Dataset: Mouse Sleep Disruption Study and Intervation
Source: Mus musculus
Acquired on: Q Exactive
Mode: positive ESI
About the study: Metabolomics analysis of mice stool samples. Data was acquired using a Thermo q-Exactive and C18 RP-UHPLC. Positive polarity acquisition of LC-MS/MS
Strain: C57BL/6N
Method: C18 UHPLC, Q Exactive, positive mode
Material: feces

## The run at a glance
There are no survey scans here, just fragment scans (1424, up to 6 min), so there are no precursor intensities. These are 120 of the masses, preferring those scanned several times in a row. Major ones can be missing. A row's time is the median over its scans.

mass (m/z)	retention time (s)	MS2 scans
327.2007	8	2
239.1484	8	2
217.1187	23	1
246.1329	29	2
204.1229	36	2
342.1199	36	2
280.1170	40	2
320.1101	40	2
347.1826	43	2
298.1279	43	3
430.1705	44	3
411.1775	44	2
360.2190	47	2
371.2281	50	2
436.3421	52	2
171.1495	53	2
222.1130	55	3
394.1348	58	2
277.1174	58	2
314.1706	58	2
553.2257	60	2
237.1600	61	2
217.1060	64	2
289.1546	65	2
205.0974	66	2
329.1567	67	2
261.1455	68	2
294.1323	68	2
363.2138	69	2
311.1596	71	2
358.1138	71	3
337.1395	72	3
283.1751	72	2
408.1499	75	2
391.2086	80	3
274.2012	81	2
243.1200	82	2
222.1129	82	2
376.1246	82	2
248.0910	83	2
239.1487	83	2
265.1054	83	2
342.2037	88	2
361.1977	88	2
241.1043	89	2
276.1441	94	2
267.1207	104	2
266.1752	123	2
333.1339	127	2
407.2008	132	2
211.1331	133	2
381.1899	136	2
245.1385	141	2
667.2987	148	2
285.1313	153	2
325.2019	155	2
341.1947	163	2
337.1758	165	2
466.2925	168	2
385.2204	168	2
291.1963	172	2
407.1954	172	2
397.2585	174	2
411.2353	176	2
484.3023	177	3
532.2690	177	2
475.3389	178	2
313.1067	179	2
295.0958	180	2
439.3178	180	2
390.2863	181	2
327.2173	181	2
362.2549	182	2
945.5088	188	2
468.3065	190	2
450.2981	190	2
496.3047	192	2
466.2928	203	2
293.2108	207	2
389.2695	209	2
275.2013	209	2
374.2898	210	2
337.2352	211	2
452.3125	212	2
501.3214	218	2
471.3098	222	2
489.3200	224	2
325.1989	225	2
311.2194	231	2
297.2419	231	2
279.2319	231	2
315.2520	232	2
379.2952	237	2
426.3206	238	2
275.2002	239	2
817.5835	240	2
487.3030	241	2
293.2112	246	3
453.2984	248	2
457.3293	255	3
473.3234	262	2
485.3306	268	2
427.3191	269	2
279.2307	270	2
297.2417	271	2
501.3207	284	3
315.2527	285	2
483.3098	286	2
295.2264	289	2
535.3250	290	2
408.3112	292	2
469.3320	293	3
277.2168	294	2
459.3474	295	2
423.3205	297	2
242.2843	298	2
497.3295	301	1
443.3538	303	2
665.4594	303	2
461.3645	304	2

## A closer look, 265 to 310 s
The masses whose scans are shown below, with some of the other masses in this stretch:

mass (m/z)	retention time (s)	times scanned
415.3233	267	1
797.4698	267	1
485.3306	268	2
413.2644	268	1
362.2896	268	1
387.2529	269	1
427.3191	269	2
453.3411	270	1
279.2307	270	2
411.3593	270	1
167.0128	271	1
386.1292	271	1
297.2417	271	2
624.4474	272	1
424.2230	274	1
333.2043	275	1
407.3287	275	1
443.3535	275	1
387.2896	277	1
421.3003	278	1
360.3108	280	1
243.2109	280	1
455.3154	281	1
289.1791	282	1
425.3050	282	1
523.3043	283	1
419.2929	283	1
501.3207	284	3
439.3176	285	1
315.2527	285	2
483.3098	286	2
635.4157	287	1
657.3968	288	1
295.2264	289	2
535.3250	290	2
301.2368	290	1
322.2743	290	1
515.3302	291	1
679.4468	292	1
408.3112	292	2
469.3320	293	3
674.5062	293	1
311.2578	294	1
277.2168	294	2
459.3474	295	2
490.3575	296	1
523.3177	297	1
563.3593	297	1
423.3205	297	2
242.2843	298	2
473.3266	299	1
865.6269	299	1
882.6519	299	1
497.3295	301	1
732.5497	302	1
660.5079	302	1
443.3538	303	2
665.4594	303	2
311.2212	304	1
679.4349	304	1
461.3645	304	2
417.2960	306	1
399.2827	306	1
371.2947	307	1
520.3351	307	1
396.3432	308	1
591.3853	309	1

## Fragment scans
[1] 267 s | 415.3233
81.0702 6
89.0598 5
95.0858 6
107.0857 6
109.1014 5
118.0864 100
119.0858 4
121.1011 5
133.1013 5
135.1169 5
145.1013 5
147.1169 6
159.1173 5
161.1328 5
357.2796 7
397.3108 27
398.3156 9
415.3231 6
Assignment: Composition C27H43O3+; not identified further. Much of the strong signal is not assigned to this ion.

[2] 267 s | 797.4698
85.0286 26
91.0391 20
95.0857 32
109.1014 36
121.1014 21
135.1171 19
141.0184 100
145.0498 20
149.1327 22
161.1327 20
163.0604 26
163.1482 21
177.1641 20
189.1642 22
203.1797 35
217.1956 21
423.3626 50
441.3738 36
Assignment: Tentatively Soyasaponin III, CC1(C)CC(O)C2(C)CCC3(C)C(=CCC4C5(C)CCC(OC6OC(C(=O)O)C(O)C(O)C6OC6OC(CO)C(O)C(O)C6O)C(C)(CO)C5CCC43C)C2C1 or a related isomer (C42H68O14, [M+H]+). Estimated probability 0.52.
Annotated peaks: 85.0286: C4H5O2+; 91.0391: C3H7O3+; 95.0857: C7H11+; 109.1014: C8H13+; 135.1171: C10H15+; 141.0184: C6H5O4+; 145.0498: C6H9O4+; 149.1327: C11H17+; 161.1327: C12H17+; 163.0604: C6H11O5+; 163.1482: C12H19+; 177.1641: C13H21+; 189.1642: C14H21+; 203.1797: C15H23+; 217.1956: C16H25+; 423.3626: C30H47O+; 441.3738: C30H49O2+
Possible structures for C42H68O14 [M+H]+ (probability): Soyasaponin III, CC1(C)CC(O)C2(C)CCC3(C)C(=CCC4C5(C)CCC(OC6OC(C(=O)O)C(O)C(O)C6OC6OC(CO)C(O)C(O)C6O)C(C)(CO)C5CCC43C)C2C1 (0.29); other (0.71)

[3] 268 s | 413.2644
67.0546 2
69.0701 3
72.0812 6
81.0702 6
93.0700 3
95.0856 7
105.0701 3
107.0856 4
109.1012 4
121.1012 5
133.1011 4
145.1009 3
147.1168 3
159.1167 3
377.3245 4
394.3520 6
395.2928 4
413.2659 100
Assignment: Best ion formula, uncertain: C24H38NaO4+. This scan alone may not settle the call. Estimated probability 0.87.
Annotated peaks: 67.0546: C5H7+; 69.0701: C5H9+; 81.0702: C6H9+; 93.0700: C7H9+; 95.0856: C7H11+; 105.0701: C8H9+; 107.0856: C8H11+; 109.1012: C8H13+; 145.1009: C11H13+; 147.1168: C11H15+; 159.1167: C12H15+; 413.2659: C24H38NaO4+ (precursor)
Possible structures for C24H38O4 [M+Na]+ (probability): 12-Ketolithocholic acid, CC(CCC(=O)O)C1CCC2C3CCC4CC(O)CCC4(C)C3CC(=O)C12C (0.15); 3a,7k-chenodeoxy-cholic-acid, CC(CCC(=O)O)C1CCC2C3C(=O)CC4CC(O)CCC4(C)C3CCC12C (0.07); CC(CCC(=O)O)C1CCC2C3CC(=O)C4CC(O)CCC4(C)C3CCC12C (0.05); COC(=O)CC(C)C1CCC2C3C(O)CC4CC(=O)CCC4(C)C3CCC12C (0.03); other (0.70)

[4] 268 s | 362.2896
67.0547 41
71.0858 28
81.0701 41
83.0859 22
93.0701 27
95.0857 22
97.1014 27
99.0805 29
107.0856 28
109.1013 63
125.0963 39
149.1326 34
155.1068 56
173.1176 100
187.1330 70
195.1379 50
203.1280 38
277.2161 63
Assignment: C19H40NO5+; most likely C19H36O5 as [M+NH4]+. No structure assigned. Estimated probability 0.97.
Annotated peaks: 67.0547: C5H7+; 71.0858: C5H11+; 81.0701: C6H9+; 83.0859: C6H11+; 93.0701: C7H9+; 95.0857: C7H11+; 97.1014: C7H13+; 99.0805: C6H11O+; 107.0856: C8H11+; 109.1013: C8H13+; 125.0963: C8H13O+; 149.1326: C11H17+; 155.1068: C9H15O2+; 173.1176: C9H17O3+ loss of C10H23NO2; 187.1330: C10H19O3+ loss of C9H21NO2; 195.1379: C12H19O2+; 203.1280: C10H19O4+ loss of C9H21NO; 277.2161: C18H29O2+

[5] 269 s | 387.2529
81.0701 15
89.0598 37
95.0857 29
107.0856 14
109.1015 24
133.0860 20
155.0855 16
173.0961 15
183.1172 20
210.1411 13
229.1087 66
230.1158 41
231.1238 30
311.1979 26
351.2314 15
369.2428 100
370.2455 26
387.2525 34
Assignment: Best ion formula, uncertain: C24H35O4+. Estimated probability 0.53.
Annotated peaks: 81.0701: C6H9+; 95.0857: C7H11+; 107.0856: C8H11+; 109.1015: C8H13+; 155.0855: C12H11+; 173.0961: C12H13O+; 183.1172: C14H15+; 210.1411: C16H18+•; 351.2314: C24H31O2+ loss of 2 H2O; 369.2428: C24H33O3+ loss of H2O; 387.2525: C24H35O4+ (precursor)

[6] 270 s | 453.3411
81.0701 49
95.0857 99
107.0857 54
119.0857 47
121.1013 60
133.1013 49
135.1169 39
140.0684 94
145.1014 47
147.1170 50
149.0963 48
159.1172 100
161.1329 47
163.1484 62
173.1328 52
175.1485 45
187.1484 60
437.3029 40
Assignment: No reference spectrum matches. No formula scored well. Small ions: 173.1328 C13H17+, 163.1484 C12H19+, 161.1329 C12H17+, 159.1172 C12H15+, 147.1170 C11H15+, 145.1014 C11H13+, 135.1169 C10H15+, 119.0857 C9H11+, 107.0857 C8H11+, 95.0857 C7H11+, 81.0701 C6H9+.

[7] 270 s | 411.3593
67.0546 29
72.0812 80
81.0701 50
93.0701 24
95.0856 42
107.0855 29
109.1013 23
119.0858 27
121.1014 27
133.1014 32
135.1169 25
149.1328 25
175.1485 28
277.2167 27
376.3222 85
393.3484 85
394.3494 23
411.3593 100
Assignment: Best ion formula, uncertain: C24H47N2O3+. Estimated probability 0.54.
Annotated peaks: 67.0546: C5H7+; 72.0812: C4H10N+; 81.0701: C6H9+; 93.0701: C7H9+; 95.0856: C7H11+; 107.0855: C8H11+; 109.1013: C8H13+; 119.0858: C9H11+; 135.1169: C10H15+; 149.1328: C11H17+; 175.1485: C13H19+; 376.3222: C24H42NO2+ loss of H2O + NH3; 393.3484: C24H45N2O2+ loss of H2O; 411.3593: C24H47N2O3+ (precursor)

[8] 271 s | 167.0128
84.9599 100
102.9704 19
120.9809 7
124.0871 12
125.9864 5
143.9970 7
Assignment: Probably not a sample metabolite as such: calcium adduct ion, CaC5H7N2O2+. Estimated probability 0.89.

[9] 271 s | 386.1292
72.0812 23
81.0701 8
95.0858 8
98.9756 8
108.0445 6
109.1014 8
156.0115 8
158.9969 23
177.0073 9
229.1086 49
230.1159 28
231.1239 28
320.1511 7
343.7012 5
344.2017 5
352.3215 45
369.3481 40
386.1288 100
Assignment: Best ion formula, uncertain: C18H20N5O3S+. Estimated probability 0.59.
Annotated peaks: 72.0812: C4H10N+; 81.0701: C6H9+; 95.0858: C7H11+; 108.0445: C6H6NO+; 109.1014: C8H13+; 156.0115: C6H6NO2S+; 229.1086: C12H13N4O+ loss of C6H7NO2S; 230.1159: C12H14N4O+•; 231.1239: C12H15N4O+ loss of C6H5NO2S; 320.1511: C18H18N5O+ loss of H2O2S; 386.1288: C18H20N5O3S+ (precursor)

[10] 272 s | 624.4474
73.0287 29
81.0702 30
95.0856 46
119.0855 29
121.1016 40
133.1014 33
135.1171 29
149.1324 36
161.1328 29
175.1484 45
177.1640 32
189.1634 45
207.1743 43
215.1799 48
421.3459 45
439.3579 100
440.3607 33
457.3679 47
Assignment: C35H62NO8+; most likely C35H58O8 as [M+NH4]+. No structure assigned. Estimated probability 0.99.
Annotated peaks: 73.0287: C3H5O2+; 81.0702: C6H9+; 95.0856: C7H11+; 119.0855: C9H11+; 135.1171: C10H15+; 149.1324: C11H17+; 161.1328: C12H17+; 175.1484: C13H19+; 177.1640: C13H21+; 189.1634: C14H21+; 207.1743: C14H23O+; 215.1799: C16H23+; 457.3679: C30H49O3+ loss of C5H13NO5
Possible structures for C35H58O8 [M+NH4]+ (probability): CC1(C)CC2C3=CCC4C5(C)CCC(O)C(C)(CO)C5CCC4(C)C3(C)CCC2(C)C(OC2OCC(O)C(O)C2O)C1O (0.13); CC1(C)CC2C3=CCC4C5(C)CCC(O)C(C)(CO)C5CCC4(C)C3(C)CCC2(C)C(O)C1OC1OCC(O)C(O)C1O (0.05); other (0.82)

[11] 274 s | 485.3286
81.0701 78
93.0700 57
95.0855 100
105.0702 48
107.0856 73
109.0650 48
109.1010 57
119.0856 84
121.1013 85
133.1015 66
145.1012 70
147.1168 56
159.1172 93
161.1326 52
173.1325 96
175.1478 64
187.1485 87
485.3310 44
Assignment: C30H45O5+; most likely C30H44O5 as [M+H]+. No structure assigned. Estimated probability 0.83.
Annotated peaks: 81.0701: C6H9+; 93.0700: C7H9+; 95.0855: C7H11+; 105.0702: C8H9+; 107.0856: C8H11+; 109.0650: C7H9O+; 109.1010: C8H13+; 119.0856: C9H11+; 145.1012: C11H13+; 147.1168: C11H15+; 159.1172: C12H15+; 161.1326: C12H17+; 173.1325: C13H17+; 175.1478: C13H19+; 187.1485: C14H19+; 485.3310: C30H45O5+ (precursor)

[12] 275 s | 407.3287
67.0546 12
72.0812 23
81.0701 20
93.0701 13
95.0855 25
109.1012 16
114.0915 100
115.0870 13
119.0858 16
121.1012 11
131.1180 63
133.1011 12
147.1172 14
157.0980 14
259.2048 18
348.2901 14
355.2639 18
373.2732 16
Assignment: Composition C24H43N2O3+; not identified further. Estimated probability 0.92.
Annotated peaks: 67.0546: C5H7+; 72.0812: C4H10N+; 81.0701: C6H9+; 93.0701: C7H9+; 95.0855: C7H11+; 109.1012: C8H13+; 114.0915: C6H12NO+; 115.0870: C5H11N2O+; 119.0858: C9H11+; 131.1180: C6H15N2O+; 147.1172: C11H15+; 157.0980: C7H13N2O2+; 259.2048: C18H27O+ loss of C6H16N2O2; 348.2901: C22H38NO2+ loss of C2H5NO

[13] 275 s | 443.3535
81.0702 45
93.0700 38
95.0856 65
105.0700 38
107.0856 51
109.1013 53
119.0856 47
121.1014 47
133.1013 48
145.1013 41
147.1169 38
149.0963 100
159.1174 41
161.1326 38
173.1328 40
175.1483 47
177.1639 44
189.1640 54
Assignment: Composition C29H47O3+; not identified further. Estimated probability 0.99.
Annotated peaks: 81.0702: C6H9+; 93.0700: C7H9+; 95.0856: C7H11+; 105.0700: C8H9+; 107.0856: C8H11+; 109.1013: C8H13+; 119.0856: C9H11+; 145.1013: C11H13+; 147.1169: C11H15+; 149.0963: C10H13O+; 159.1174: C12H15+; 161.1326: C12H17+; 173.1328: C13H17+; 175.1483: C13H19+; 177.1639: C13H21+; 189.1640: C14H21+

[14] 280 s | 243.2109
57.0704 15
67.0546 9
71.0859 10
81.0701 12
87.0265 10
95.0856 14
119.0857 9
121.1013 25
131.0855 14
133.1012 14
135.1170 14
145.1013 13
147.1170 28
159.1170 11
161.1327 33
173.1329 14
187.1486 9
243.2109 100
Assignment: Composition C18H27+; not identified further. Estimated probability 0.98.
Annotated peaks: 57.0704: C4H9+ loss of C14H18; 67.0546: C5H7+ loss of C13H20; 71.0859: C5H11+ loss of C13H16; 81.0701: C6H9+ loss of C12H18; 95.0856: C7H11+ loss of C11H16; 119.0857: C9H11+ loss of C9H16; 131.0855: C10H11+ loss of C8H16; 135.1170: C10H15+ loss of C8H12; 145.1013: C11H13+ loss of C7H14; 147.1170: C11H15+ loss of C7H12; 159.1170: C12H15+ loss of C6H12; 161.1327: C12H17+ loss of C6H10; 173.1329: C13H17+ loss of C5H10; 187.1486: C14H19+ loss of C4H8; 243.2109: C18H27+ (precursor)

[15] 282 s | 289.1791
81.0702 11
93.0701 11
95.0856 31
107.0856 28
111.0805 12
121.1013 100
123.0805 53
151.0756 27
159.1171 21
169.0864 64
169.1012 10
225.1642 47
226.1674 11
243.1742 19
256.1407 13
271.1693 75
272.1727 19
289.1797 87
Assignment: Composition C18H25O3+; not identified further. Estimated probability 0.99.
Annotated peaks: 81.0702: C6H9+; 93.0701: C7H9+ loss of C11H16O3; 95.0856: C7H11+ loss of C11H14O3; 107.0856: C8H11+ loss of C10H14O3; 111.0805: C7H11O+ loss of C11H14O2; 123.0805: C8H11O+ loss of C10H14O2; 151.0756: C9H11O2+ loss of C9H14O; 159.1171: C12H15+ loss of C6H10O3; 169.0864: C9H13O3+ loss of C9H12; 169.1012: C13H13+ loss of C5H12O3; 225.1642: C17H21+ loss of CH2O2 + H2O; 243.1742: C17H23O+ loss of CH2O2; 271.1693: C18H23O2+ loss of H2O; 289.1797: C18H25O3+ (precursor)

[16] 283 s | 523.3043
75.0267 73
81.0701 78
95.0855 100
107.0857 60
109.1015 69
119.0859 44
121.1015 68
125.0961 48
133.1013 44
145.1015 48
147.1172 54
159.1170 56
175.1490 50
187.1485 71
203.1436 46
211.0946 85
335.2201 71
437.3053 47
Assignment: C30H44NaO6+; most likely C30H44O6 as [M+Na]+. No structure assigned. This ion alone may not settle the call. Estimated probability 0.91.
Annotated peaks: 81.0701: C6H9+; 95.0855: C7H11+; 107.0857: C8H11+; 109.1015: C8H13+; 119.0859: C9H11+; 125.0961: C8H13O+; 145.1015: C11H13+; 147.1172: C11H15+; 159.1170: C12H15+; 175.1490: C13H19+; 187.1485: C14H19+; 203.1436: C14H19O+; 211.0946: C9H16NaO4+; 335.2201: C18H32NaO4+ loss of C12H12O2

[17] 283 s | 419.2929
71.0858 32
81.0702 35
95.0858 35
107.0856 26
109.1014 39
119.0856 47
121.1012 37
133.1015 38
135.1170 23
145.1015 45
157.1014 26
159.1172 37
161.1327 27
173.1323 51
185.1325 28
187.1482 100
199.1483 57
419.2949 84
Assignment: Composition C29H39O2+; not identified further. Estimated probability 0.91.
Annotated peaks: 71.0858: C5H11+; 81.0702: C6H9+; 95.0858: C7H11+; 107.0856: C8H11+; 109.1014: C8H13+; 119.0856: C9H11+; 135.1170: C10H15+; 145.1015: C11H13+; 157.1014: C12H13+; 159.1172: C12H15+; 161.1327: C12H17+; 173.1323: C13H17+; 185.1325: C14H17+; 187.1482: C14H19+; 199.1483: C15H19+; 419.2949: C29H39O2+ (precursor)

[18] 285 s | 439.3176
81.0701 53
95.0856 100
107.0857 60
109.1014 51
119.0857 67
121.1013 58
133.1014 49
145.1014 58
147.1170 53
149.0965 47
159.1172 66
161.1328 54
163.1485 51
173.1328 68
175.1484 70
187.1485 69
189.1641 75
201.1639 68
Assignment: Composition C29H43O3+; not identified further. Estimated probability 1.00.
Annotated peaks: 81.0701: C6H9+; 95.0856: C7H11+; 107.0857: C8H11+; 109.1014: C8H13+; 119.0857: C9H11+; 145.1014: C11H13+; 147.1170: C11H15+; 149.0965: C10H13O+; 159.1172: C12H15+; 161.1328: C12H17+; 163.1485: C12H19+; 173.1328: C13H17+; 175.1484: C13H19+; 187.1485: C14H19+; 189.1641: C14H21+; 201.1639: C15H21+

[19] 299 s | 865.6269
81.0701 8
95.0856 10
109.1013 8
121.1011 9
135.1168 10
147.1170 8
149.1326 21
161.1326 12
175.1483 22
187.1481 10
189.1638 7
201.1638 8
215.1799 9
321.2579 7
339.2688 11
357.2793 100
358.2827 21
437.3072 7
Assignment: Best ion formula, uncertain: C50H86N2NaO8+. This ion alone may not settle the call. Estimated probability 0.75.
Annotated peaks: 81.0701: C6H9+; 95.0856: C7H11+; 109.1013: C8H13+; 135.1168: C10H15+; 147.1170: C11H15+; 149.1326: C11H17+; 161.1326: C12H17+; 175.1483: C13H19+; 187.1481: C14H19+; 189.1638: C14H21+; 201.1638: C15H21+; 215.1799: C16H23+; 321.2579: C24H33+; 339.2688: C24H35O+; 357.2793: C24H37O2+; 437.3072: C29H41O3+

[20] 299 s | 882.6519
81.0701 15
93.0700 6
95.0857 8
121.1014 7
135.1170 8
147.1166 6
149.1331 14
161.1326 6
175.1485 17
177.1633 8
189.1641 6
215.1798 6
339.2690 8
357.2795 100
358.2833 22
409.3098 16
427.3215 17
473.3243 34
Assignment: Best ion formula, uncertain: C53H88NO9+. Estimated probability 0.54.
Annotated peaks: 81.0701: C6H9+; 93.0700: C7H9+; 95.0857: C7H11+; 135.1170: C10H15+; 147.1166: C11H15+; 149.1331: C11H17+; 161.1326: C12H17+; 175.1485: C13H19+; 177.1633: C13H21+; 189.1641: C14H21+; 215.1798: C16H23+; 339.2690: C24H35O+; 357.2795: C24H37O2+; 409.3098: C28H41O2+; 427.3215: C28H43O3+; 473.3243: C29H45O5+

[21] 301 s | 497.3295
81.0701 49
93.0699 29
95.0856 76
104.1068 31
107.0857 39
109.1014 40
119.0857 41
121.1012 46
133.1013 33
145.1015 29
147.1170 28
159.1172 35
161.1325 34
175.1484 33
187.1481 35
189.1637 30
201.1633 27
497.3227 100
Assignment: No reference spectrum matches. No formula scored well. Small ions: 161.1325 C12H17+, 159.1172 C12H15+, 147.1170 C11H15+, 145.1015 C11H13+, 119.0857 C9H11+, 109.1014 C8H13+, 107.0857 C8H11+, 104.1068 C5H14NO+, 95.0856 C7H11+, 93.0699 C7H9+, 81.0701 C6H9+.

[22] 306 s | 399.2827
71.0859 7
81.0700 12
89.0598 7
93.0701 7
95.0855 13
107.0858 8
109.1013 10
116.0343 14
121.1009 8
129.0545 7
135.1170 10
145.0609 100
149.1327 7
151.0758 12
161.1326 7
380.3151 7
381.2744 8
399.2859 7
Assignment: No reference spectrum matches. No formula scored well. Small ions: 161.1326 C12H17+, 149.1327 C11H17+, 145.0609 C5H9N2O3+, 135.1170 C10H15+, 116.0343 C4H6NO3+, 109.1013 C8H13+, 107.0858 C8H11+, 95.0855 C7H11+, 93.0701 C7H9+, 89.0598 C4H9O2+, 81.0700 C6H9+, 71.0859 C5H11+.

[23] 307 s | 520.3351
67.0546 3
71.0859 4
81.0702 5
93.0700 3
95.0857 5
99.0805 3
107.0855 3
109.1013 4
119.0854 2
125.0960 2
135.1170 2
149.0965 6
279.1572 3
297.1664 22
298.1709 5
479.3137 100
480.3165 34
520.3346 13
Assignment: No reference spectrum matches. No formula scored well. Small ions: 149.0965 C10H13O+, 81.0702 C6H9+.

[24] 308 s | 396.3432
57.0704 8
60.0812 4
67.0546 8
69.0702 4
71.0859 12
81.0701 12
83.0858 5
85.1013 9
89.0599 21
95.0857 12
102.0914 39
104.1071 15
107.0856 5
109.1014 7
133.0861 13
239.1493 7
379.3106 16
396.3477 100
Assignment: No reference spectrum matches. No formula scored well. Small ions: 109.1014 C8H13+, 107.0856 C8H11+, 104.1071 C5H14NO+, 95.0857 C7H11+, 89.0599 C4H9O2+, 85.1013 C6H13+, 83.0858 C6H11+, 81.0701 C6H9+, 71.0859 C5H11+, 69.0702 C5H9+, 67.0546 C5H7+, 60.0812 C3H10N+, 57.0704 C4H9+.

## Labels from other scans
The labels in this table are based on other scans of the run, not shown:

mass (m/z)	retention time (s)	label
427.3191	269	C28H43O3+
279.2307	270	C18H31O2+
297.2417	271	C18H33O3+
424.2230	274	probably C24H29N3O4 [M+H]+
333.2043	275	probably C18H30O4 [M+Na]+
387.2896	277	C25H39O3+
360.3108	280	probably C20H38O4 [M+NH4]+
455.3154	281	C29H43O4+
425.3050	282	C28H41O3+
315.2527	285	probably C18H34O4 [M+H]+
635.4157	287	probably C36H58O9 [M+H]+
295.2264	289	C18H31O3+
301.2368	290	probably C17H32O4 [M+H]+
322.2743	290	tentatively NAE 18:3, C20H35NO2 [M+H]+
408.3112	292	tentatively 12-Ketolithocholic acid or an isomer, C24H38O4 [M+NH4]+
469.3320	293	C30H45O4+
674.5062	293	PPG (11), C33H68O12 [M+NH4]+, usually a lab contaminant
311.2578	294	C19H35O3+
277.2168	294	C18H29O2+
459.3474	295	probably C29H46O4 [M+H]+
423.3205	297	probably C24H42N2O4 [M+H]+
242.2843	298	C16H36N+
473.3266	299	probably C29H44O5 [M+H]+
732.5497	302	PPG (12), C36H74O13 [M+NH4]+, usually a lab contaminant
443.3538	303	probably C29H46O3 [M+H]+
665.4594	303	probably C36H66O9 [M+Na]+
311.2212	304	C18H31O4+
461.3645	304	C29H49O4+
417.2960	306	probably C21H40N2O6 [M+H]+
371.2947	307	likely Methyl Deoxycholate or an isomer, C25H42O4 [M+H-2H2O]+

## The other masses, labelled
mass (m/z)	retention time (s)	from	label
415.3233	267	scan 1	probably C27H43O3+ (the spectrum may be mixed)
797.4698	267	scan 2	tentatively Soyasaponin III or an isomer, C42H68O14 [M+H]+
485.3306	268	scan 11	probably C30H44O5 [M+H]+
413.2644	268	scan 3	tentatively C24H38NaO4+
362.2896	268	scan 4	probably C19H36O5 [M+NH4]+
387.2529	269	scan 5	tentatively C24H35O4+
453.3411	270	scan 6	unknown
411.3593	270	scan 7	tentatively C24H47N2O3+
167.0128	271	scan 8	probably a calcium adduct ion
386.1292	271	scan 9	tentatively C18H20N5O3S+
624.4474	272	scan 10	probably C35H58O8 [M+NH4]+
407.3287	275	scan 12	C24H43N2O3+
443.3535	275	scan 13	C29H47O3+
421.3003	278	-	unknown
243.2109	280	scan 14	C18H27+
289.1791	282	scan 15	C18H25O3+
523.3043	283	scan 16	probably C30H44O6 [M+Na]+
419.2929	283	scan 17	C29H39O2+
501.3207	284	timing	probably [M+H]+ of the molecule that gives 523.3043 (C30H44O6)
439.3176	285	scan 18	C29H43O3+
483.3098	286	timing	probably [M+H-H2O]+ of the molecule that gives 523.3043 (C30H44O6)
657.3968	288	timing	probably [M+Na]+ of the molecule that gives 635.4157 (C36H58O9)
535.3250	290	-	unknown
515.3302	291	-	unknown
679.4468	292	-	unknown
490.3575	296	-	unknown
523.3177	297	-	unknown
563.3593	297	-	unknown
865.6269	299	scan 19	tentatively C50H86N2NaO8+
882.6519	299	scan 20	tentatively C53H88NO9+
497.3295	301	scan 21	unknown
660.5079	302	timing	probably [M+NH4]+ of the molecule that gives 665.4594 (C36H66O9)
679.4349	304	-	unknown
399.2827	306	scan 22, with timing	probably [M+H-H2O]+ of the molecule that gives 417.2960 (C21H40N2O6)
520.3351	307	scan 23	unknown
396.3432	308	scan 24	unknown
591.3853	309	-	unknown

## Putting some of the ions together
- At 283 s, 3 masses probably come from one molecule, C30H44O6: 523.3043 [M+Na]+, 501.3207 [M+H]+ and 483.3098 [M+H-H2O]+.
- At 287 s, 2 masses probably come from one molecule, C36H58O9: 635.4157 [M+H]+ and 657.3968 [M+Na]+.
- At 303 s, 2 masses probably come from one molecule, C36H66O9: 665.4594 [M+Na]+ and 660.5079 [M+NH4]+.
- At 306 s, 2 masses probably come from one molecule, C21H40N2O6: 417.2960 [M+H]+ and 399.2827 [M+H-H2O]+.